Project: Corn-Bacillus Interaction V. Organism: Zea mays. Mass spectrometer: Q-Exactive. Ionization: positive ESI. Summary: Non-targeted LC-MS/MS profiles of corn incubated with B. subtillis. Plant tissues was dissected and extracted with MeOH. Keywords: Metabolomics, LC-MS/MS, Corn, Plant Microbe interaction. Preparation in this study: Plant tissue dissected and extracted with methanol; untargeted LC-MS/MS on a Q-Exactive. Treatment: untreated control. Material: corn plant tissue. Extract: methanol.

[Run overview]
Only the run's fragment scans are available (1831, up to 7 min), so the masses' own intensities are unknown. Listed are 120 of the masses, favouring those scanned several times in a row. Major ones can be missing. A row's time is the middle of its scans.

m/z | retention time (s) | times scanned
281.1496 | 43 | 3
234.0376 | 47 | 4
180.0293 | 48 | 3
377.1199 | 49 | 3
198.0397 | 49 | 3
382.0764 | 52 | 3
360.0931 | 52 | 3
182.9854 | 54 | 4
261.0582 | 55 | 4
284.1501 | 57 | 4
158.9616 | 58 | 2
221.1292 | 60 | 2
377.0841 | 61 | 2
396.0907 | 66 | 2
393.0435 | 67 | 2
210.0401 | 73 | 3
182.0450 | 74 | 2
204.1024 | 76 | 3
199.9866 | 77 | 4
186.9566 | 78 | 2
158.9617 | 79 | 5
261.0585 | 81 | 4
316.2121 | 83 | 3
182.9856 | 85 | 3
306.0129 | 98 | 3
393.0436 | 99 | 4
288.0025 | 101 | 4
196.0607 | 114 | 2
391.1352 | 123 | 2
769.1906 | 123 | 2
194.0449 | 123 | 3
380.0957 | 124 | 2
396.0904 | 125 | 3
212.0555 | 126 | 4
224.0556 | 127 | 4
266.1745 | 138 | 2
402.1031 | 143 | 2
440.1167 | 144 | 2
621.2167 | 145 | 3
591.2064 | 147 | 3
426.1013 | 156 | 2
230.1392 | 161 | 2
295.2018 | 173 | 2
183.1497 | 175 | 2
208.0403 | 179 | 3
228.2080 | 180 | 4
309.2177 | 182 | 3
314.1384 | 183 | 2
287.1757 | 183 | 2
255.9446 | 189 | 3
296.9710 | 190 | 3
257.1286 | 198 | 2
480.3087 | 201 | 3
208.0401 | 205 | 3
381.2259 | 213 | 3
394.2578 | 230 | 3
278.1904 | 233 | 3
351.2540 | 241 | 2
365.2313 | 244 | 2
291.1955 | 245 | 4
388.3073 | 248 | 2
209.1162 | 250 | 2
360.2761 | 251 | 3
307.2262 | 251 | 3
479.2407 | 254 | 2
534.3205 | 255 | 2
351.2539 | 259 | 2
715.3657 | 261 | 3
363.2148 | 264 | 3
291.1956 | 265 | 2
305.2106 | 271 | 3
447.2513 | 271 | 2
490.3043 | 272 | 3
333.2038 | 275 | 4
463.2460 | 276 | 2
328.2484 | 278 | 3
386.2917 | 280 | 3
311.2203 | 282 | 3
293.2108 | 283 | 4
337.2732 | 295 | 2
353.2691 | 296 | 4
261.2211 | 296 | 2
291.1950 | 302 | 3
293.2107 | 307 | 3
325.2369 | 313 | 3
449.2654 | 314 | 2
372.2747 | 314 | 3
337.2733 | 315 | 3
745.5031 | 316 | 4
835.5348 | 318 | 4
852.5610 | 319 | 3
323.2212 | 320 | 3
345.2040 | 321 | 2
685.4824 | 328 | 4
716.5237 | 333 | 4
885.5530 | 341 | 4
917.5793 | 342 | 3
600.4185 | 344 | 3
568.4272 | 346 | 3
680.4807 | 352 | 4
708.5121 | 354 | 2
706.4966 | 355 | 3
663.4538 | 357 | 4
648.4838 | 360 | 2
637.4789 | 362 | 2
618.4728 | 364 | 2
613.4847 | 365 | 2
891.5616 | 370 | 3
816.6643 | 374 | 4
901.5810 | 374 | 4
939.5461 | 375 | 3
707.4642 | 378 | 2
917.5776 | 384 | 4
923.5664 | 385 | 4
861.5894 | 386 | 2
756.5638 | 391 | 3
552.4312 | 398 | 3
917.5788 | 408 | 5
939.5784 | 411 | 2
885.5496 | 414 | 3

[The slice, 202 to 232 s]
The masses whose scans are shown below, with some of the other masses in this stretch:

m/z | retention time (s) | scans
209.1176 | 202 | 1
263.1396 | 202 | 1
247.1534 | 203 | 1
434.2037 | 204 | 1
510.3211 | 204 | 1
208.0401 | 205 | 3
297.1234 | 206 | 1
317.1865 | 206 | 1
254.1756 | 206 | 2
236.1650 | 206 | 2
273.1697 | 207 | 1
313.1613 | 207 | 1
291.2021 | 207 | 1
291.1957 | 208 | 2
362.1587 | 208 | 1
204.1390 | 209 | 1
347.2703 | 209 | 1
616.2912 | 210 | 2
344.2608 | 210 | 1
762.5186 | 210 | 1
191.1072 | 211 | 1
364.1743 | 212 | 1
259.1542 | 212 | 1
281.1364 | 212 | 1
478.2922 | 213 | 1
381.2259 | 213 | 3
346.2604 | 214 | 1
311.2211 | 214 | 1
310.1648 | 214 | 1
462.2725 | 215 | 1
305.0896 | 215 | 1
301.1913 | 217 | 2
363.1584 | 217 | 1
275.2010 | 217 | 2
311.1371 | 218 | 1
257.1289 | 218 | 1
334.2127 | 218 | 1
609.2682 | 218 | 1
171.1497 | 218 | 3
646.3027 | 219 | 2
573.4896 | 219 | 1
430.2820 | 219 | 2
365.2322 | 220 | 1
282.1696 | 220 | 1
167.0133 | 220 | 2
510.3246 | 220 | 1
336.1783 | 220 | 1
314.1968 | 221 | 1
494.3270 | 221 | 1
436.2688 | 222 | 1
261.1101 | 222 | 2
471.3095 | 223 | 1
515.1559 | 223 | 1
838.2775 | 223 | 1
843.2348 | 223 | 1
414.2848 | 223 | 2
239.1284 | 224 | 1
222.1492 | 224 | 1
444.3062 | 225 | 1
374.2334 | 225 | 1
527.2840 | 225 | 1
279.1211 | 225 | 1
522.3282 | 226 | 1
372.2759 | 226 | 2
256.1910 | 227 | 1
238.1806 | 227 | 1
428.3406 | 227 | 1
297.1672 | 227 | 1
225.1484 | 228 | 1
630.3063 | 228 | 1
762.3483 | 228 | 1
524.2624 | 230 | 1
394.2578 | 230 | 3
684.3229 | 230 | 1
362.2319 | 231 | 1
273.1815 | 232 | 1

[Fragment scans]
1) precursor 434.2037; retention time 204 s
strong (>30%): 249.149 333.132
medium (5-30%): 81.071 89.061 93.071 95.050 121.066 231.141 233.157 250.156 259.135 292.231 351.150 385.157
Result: Likely formula C19H28O10 ([M+NH4]+, ion C19H32NO10+). A better scan would help confirm this.
Annotated peaks:
m/z 81.071 C6H9+
m/z 89.061 C4H9O2+
m/z 93.071 C7H9+
m/z 95.050 C6H7O+
m/z 249.149 C15H21O3+
m/z 250.156 C15H22O3+•
m/z 333.132 C18H21O6+

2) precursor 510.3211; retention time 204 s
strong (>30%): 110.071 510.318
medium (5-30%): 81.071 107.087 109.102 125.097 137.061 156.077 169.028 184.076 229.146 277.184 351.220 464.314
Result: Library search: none. No confident formula. Losses from the precursor: CH2O2 to 464.314. By mass alone: 109.102 C8H13+, 107.087 C8H11+, 81.071 C6H9+.

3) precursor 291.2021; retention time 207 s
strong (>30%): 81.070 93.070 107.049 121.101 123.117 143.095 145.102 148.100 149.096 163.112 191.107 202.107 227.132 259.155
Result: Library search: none. No confident formula. By mass alone: 81.070 C6H9+.

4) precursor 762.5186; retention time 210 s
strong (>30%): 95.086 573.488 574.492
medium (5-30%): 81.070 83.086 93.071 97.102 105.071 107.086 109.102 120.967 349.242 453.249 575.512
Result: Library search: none. No confident formula. By mass alone: 109.102 C8H13+, 107.086 C8H11+, 105.071 C8H9+, 97.102 C7H13+, 95.086 C7H11+, 93.071 C7H9+, 83.086 C6H11+, 81.070 C6H9+.

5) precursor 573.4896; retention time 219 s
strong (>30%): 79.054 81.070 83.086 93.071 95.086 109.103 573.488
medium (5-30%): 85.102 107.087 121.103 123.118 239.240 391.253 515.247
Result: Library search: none. Ranked ion formulas (unconfirmed): C37H65O4+, score 0.64. If right, neutral C37H64O4, [M+H]+. Assuming C37H65O4+: assigned ions: 123.118 C9H15+, 121.103 C9H13+, 109.103 C8H13+, 107.087 C8H11+, 95.086 C7H11+, 93.071 C7H9+, 85.102 C6H13+, 83.086 C6H11+, 81.070 C6H9+, 79.054 C6H7+.

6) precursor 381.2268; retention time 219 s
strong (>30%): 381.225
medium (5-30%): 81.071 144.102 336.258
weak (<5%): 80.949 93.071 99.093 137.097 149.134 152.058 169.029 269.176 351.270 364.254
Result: Tentative composition C21H33O6+. A better scan would help confirm this.

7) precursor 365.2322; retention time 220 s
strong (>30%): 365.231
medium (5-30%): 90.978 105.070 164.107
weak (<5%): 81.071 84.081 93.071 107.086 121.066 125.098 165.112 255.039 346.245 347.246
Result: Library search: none. No confident formula. By mass alone: 121.066 C8H9O+, 107.086 C8H11+, 105.070 C8H9+, 93.071 C7H9+, 84.081 C5H10N+, 81.071 C6H9+. Often a marker: 84.081 (lysine or pipecolate immonium); isomers are possible.

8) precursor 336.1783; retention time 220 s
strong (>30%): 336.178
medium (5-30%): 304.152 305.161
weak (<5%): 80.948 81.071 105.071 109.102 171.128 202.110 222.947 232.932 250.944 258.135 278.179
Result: Tentative composition C16H27NNaO5+.
Annotated peaks:
m/z 81.071 C6H9+
m/z 105.071 C8H9+
m/z 258.135 C12H20NO5+ (C4H7Na lost)
m/z 304.152 C15H23NNaO4+ (CH4O lost)
m/z 305.161 C15H24NNaO4+•
m/z 336.178 C16H27NNaO5+ (precursor)

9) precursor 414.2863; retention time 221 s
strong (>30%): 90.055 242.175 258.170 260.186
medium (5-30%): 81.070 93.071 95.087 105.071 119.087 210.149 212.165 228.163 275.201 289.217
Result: Tentative composition C22H40NO6+. A better scan would help confirm this.
Annotated peaks:
m/z 81.070 C6H9+
m/z 90.055 C3H8NO2+
m/z 93.071 C7H9+
m/z 95.087 C7H11+
m/z 105.071 C8H9+
m/z 210.149 C12H20NO2+
m/z 212.165 C12H22NO2+
m/z 242.175 C13H24NO3+
m/z 258.170 C13H24NO4+
m/z 260.186 C13H26NO4+
m/z 289.217 C19H29O2+

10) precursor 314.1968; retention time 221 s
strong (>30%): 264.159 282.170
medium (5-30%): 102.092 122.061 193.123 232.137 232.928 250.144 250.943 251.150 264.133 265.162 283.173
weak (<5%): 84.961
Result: Tentative composition C16H28NO5+.
Annotated peaks:
m/z 102.092 C5H12NO+
m/z 122.061 C7H8NO+
m/z 193.123 C12H17O2+
m/z 250.144 C14H20NO3+
m/z 264.159 C15H22NO3+
m/z 282.170 C15H24NO4+ (CH4O lost)

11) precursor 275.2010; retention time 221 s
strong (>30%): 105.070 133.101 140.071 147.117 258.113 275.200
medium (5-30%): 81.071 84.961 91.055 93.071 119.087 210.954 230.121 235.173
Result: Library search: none. No confident formula. By mass alone: 147.117 C11H15+, 133.101 C10H13+, 105.070 C8H9+, 93.071 C7H9+, 91.055 C7H7+, 81.071 C6H9+. Often a marker: 91.055 (benzyl or tropylium); isomers are possible.

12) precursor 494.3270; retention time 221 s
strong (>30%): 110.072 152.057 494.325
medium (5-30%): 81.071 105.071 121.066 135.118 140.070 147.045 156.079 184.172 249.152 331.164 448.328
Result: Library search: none. No confident formula. By mass alone: 135.118 C10H15+, 121.066 C8H9O+, 105.071 C8H9+, 81.071 C6H9+.

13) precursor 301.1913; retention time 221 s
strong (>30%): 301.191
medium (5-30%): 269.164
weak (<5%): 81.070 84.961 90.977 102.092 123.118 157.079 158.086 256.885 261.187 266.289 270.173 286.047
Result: Tentative composition C18H25N2O2+. A better scan would help confirm this.

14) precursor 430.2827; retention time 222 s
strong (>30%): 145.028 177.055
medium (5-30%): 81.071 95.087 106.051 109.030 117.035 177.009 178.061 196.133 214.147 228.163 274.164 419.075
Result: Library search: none. No confident formula. By mass alone: 95.087 C7H11+, 81.071 C6H9+.

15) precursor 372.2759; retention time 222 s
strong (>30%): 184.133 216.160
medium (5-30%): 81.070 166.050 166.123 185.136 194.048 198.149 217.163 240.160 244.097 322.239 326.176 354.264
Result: Tentative composition C20H38NO5+. A better scan would help confirm this.
Annotated peaks:
m/z 81.070 C6H9+
m/z 166.050 C8H8NO3+
m/z 166.123 C10H16NO+
m/z 184.133 C10H18NO2+
m/z 198.149 C11H20NO2+
m/z 216.160 C11H22NO3+
m/z 240.160 C13H22NO3+
m/z 322.239 C19H32NO3+
m/z 354.264 C20H36NO4+ (H2O lost)

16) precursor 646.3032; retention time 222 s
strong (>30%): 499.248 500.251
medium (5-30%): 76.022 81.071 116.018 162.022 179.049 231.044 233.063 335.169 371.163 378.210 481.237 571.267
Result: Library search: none. Ranked ion formulas (unconfirmed): C32H49NNaO9S+, score 0.12. By mass alone: 81.071 C6H9+.

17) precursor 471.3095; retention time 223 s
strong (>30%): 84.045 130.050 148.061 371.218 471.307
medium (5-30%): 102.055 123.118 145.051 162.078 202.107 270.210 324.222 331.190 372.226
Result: Tentative composition C24H43N2O7+. A better scan would help confirm this.
Annotated peaks:
m/z 84.045 C4H6NO+
m/z 102.055 C4H8NO2+
m/z 130.050 C5H8NO3+
m/z 148.061 C5H10NO4+
m/z 162.078 C9H10N2O+•
m/z 202.107 C9H16NO4+
m/z 324.222 C21H28N2O+•
m/z 371.218 C18H31N2O6+
m/z 471.307 C24H43N2O7+ (precursor)

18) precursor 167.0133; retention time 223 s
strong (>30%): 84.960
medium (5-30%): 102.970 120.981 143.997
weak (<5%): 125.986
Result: Likely inorganic or metal-containing ion.

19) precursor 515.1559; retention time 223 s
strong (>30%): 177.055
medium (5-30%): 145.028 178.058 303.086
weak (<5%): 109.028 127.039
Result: Likely formula C26H26O11 ([M+H]+, ion C26H27O11+).
Annotated peaks:
m/z 145.028 C9H5O2+
m/z 177.055 C10H9O3+
m/z 303.086 C16H15O6+
Candidates for C26H28O12 [M+H-H2O]+, with the chance of each:
COc1cc(C=CC(=O)OC2C(O)C(O)C(O)C(OC(=O)C=Cc3ccc(O)c(OC)c3)C2O)ccc1O (9%)
COc1cc(C=CC(=O)OC2C(O)C(O)C(OC(=O)C=Cc3ccc(O)c(OC)c3)C(O)C2O)ccc1O (6%)
not listed (85%)

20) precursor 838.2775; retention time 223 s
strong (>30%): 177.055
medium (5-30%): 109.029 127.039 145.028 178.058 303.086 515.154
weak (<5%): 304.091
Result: [M+NH4]+ of C38H44O20: Smiglaside C (Not validated), COc1cc(C=CC(=O)OCC2OC(CO)(OC3OC(COC(C)=O)C(OC(C)=O)C(O)C3OC(C)=O)C(OC(=O)C=Cc3ccc(O)c(OC)c3)C2O)ccc1O, or an isomer much like it.
Annotated peaks:
m/z 109.029 C6H5O2+
m/z 127.039 C6H7O3+
m/z 145.028 C9H5O2+
m/z 177.055 C10H9O3+
m/z 303.086 C16H15O6+
m/z 515.154 C26H27O11+
Candidates for C38H44O20 [M+NH4]+, with the chance of each:
Smiglaside C (Not validated), COc1cc(C=CC(=O)OCC2OC(CO)(OC3OC(COC(C)=O)C(OC(C)=O)C(O)C3OC(C)=O)C(OC(=O)C=Cc3ccc(O)c(OC)c3)C2O)ccc1O (35%)
COc1cc(C=CC(=O)OCC2OC(COC(C)=O)(OC3OC(COC(C)=O)C(O)C(O)C3O)C(OC(=O)C=Cc3ccc(O)c(OC)c3)C2OC(C)=O)ccc1O (3%)
not listed (62%)

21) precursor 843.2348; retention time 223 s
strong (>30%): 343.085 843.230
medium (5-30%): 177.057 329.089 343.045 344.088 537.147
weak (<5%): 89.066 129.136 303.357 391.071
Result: Elutes with scan 20, and the two masses fit one molecule, C38H44O20, as [M+NH4]+ there and [M+Na]+ here. The ion is then C38H44NaO20+.
Annotated peaks:
m/z 329.089 C14H17O9+
m/z 843.230 C38H44NaO20+ (precursor)

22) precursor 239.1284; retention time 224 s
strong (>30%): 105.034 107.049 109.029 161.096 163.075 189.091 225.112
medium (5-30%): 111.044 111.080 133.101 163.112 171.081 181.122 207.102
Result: Likely formula C13H18O4 ([M+H]+, ion C13H19O4+).
Annotated peaks:
m/z 105.034 C7H5O+
m/z 107.049 C7H7O+
m/z 109.029 C6H5O2+
m/z 111.044 C6H7O2+
m/z 111.080 C7H11O+
m/z 133.101 C10H13+
m/z 161.096 C11H13O+ (C2H6O3 lost)
m/z 163.075 C10H11O2+ (C3H8O2 lost)
m/z 163.112 C11H15O+ (C2H4O3 lost)
m/z 171.081 C12H11O+
m/z 181.122 C11H17O2+ (C2H2O2 lost)
m/z 189.091 C12H13O2+
m/z 207.102 C12H15O3+ (CH4O lost)
m/z 225.112 C12H17O4+ (CH2 lost)

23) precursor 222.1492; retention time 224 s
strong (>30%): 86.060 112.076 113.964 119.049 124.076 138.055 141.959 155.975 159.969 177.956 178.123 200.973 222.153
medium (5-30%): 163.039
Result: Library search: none. No confident formula. By mass alone: 86.060 C4H8NO+.

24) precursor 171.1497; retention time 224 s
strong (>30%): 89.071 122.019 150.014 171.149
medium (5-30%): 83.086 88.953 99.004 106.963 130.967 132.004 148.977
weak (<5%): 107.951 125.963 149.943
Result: Tentative composition C9H19N2O+. The call may need more than this one scan. Much of the strong signal is not assigned to this ion.

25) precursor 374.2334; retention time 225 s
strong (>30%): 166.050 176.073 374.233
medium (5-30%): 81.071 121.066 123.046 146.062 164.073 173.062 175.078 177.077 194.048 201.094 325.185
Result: Tentative composition C22H32NO4+. A better scan would help confirm this.

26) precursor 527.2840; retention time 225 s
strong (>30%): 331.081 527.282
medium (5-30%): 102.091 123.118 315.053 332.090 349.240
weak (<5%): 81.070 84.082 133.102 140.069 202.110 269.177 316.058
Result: Composition C25H44NaO10+; not identified further. Another ion of the same compound would help confirm this.

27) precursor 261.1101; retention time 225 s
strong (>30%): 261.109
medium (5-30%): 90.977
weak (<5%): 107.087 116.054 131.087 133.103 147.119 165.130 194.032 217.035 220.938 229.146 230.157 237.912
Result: Appears at about the same time as scan 22, and the two masses fit one molecule, C13H18O4, as [M+H]+ there and [M+Na]+ here. So this ion is probably C13H18NaO4+.

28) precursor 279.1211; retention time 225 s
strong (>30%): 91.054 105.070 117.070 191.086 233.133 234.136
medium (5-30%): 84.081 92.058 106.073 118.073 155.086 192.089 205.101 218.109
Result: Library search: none. No confident formula. By mass alone: 155.086 C12H11+, 117.070 C9H9+, 105.070 C8H9+, 91.054 C7H7+, 84.081 C5H10N+. Often a marker: 91.054 (benzyl or tropylium), 84.081 (lysine or pipecolate immonium); isomers are possible.

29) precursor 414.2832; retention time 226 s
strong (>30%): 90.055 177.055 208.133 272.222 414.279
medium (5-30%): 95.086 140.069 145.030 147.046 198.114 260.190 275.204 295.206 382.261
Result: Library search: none. No confident formula. By mass alone: 95.086 C7H11+, 90.055 C3H8NO2+.

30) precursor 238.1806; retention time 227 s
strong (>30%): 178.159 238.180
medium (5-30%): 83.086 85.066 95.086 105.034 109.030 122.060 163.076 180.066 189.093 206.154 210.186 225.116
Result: Likely formula C14H23NO2 ([M+H]+, ion C14H24NO2+).
Annotated peaks:
m/z 83.086 C6H11+
m/z 85.066 C5H9O+
m/z 95.086 C7H11+
m/z 105.034 C7H5O+
m/z 109.030 C6H5O2+
m/z 122.060 C7H8NO+
m/z 178.159 C12H20N+ (C2H4O2 lost)
m/z 206.154 C13H20NO+ (CH4O lost)
m/z 210.186 C13H24NO+ (CO lost)
m/z 238.180 C14H24NO2+ (precursor)

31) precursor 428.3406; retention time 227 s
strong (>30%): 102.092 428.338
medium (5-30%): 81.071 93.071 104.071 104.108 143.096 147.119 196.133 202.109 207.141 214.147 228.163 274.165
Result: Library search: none. No confident formula. By mass alone: 104.108 C5H14NO+, 104.071 C4H10NO2+, 93.071 C7H9+, 81.071 C6H9+. Often a marker: 104.108 (choline); isomers are possible.

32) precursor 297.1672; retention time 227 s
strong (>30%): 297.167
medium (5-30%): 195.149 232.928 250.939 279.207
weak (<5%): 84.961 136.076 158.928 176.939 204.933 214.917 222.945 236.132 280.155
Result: Likely inorganic or metal-containing ion. A better scan would help confirm this.

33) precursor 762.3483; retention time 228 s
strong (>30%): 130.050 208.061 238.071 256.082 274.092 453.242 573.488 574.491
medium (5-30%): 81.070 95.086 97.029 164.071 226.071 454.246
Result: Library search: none. No confident formula. By mass alone: 130.050 C5H8NO3+, 95.086 C7H11+, 81.070 C6H9+.

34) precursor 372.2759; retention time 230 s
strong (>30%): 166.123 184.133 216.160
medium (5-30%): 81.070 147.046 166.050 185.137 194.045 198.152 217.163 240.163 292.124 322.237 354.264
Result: Tentative composition C20H38NO5+. A better scan would help confirm this.
Annotated peaks:
m/z 81.070 C6H9+
m/z 166.050 C8H8NO3+
m/z 166.123 C10H16NO+
m/z 184.133 C10H18NO2+
m/z 216.160 C11H22NO3+
m/z 322.237 C19H32NO3+
m/z 354.264 C20H36NO4+ (H2O lost)

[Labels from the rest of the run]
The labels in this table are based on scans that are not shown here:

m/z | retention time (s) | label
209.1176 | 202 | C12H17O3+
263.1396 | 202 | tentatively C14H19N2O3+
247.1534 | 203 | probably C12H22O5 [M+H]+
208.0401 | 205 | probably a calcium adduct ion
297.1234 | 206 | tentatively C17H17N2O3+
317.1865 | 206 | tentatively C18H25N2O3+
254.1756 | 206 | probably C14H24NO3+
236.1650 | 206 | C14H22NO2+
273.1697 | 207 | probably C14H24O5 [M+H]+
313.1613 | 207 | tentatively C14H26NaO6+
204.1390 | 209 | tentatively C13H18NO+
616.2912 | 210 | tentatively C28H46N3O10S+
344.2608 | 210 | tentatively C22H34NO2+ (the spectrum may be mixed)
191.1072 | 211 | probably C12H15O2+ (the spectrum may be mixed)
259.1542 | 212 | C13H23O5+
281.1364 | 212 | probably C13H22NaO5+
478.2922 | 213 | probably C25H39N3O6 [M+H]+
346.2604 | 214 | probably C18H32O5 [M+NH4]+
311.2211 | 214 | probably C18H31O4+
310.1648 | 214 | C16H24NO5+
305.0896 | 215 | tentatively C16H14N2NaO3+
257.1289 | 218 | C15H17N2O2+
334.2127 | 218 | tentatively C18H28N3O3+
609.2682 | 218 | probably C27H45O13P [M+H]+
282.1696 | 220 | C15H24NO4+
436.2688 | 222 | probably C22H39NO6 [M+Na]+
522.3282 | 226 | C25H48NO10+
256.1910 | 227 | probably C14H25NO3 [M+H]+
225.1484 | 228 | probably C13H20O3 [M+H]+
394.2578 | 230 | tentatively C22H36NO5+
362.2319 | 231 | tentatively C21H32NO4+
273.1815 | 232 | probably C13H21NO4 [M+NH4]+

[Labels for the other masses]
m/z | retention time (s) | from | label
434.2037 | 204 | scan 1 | probably C19H28O10 [M+NH4]+
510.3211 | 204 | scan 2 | unknown
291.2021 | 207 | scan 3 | unknown
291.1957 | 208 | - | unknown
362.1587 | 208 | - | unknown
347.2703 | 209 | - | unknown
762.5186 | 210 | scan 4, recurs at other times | unknown (perhaps background, or a peak's tail)
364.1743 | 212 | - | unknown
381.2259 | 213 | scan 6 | tentatively C21H33O6+
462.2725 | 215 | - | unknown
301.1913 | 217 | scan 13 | tentatively C18H25N2O2+
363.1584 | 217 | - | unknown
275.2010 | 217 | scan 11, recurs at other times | unknown (perhaps background, or a peak's tail)
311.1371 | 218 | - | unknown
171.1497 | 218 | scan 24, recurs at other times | tentatively C9H19N2O+ (the spectrum may be mixed) (perhaps background, or a peak's tail)
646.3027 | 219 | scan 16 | unknown
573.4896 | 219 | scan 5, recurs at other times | unknown (perhaps background, or a peak's tail)
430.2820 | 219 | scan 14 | unknown
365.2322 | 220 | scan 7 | unknown
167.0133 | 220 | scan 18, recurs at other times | probably an inorganic or metal-containing ion (perhaps background, or a peak's tail)
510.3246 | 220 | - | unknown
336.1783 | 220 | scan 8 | tentatively C16H27NNaO5+
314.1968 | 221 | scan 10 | tentatively C16H28NO5+
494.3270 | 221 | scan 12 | unknown
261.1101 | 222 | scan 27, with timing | probably [M+Na]+ of the molecule that gives 239.1284 (C13H18O4)
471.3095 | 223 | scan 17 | tentatively C24H43N2O7+
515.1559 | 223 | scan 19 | probably C26H26O11 [M+H]+
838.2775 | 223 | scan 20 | Smiglaside C (Not validated) or an isomer, C38H44O20 [M+NH4]+
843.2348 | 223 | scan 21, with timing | probably [M+Na]+ of the molecule that gives 838.2775 (Smiglaside C (Not validated) or an isomer)
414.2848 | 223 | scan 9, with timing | probably [M+H]+ of the molecule that gives 436.2688 (C22H39NO6)
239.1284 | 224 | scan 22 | probably C13H18O4 [M+H]+
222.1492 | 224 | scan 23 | unknown
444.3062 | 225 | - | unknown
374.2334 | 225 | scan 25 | tentatively C22H32NO4+
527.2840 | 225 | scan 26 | probably C25H44NaO10+
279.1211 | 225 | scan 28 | unknown
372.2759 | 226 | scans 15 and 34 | tentatively C20H38NO5+
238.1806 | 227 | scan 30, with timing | probably [M+H-H2O]+ of the molecule that gives 256.1910 (C14H25NO3)
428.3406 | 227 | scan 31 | unknown
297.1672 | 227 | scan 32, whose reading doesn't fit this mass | unknown
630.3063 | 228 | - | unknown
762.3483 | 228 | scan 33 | unknown
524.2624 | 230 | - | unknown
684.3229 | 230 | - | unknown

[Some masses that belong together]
- At 222 s, 2 masses probably come from one molecule, C22H39NO6: 436.2688 [M+Na]+ and 414.2848 [M+H]+.
- At 223 s, 2 masses probably come from one molecule, Smiglaside C (Not validated) or an isomer (C38H44O20): 838.2775 [M+NH4]+ and 843.2348 [M+Na]+.
- At 224 s, 2 masses probably come from one molecule, C13H18O4: 239.1284 [M+H]+ and 261.1101 [M+Na]+.
- At 227 s, 2 masses probably come from one molecule, C14H25NO3: 256.1910 [M+H]+ and 238.1806 [M+H-H2O]+.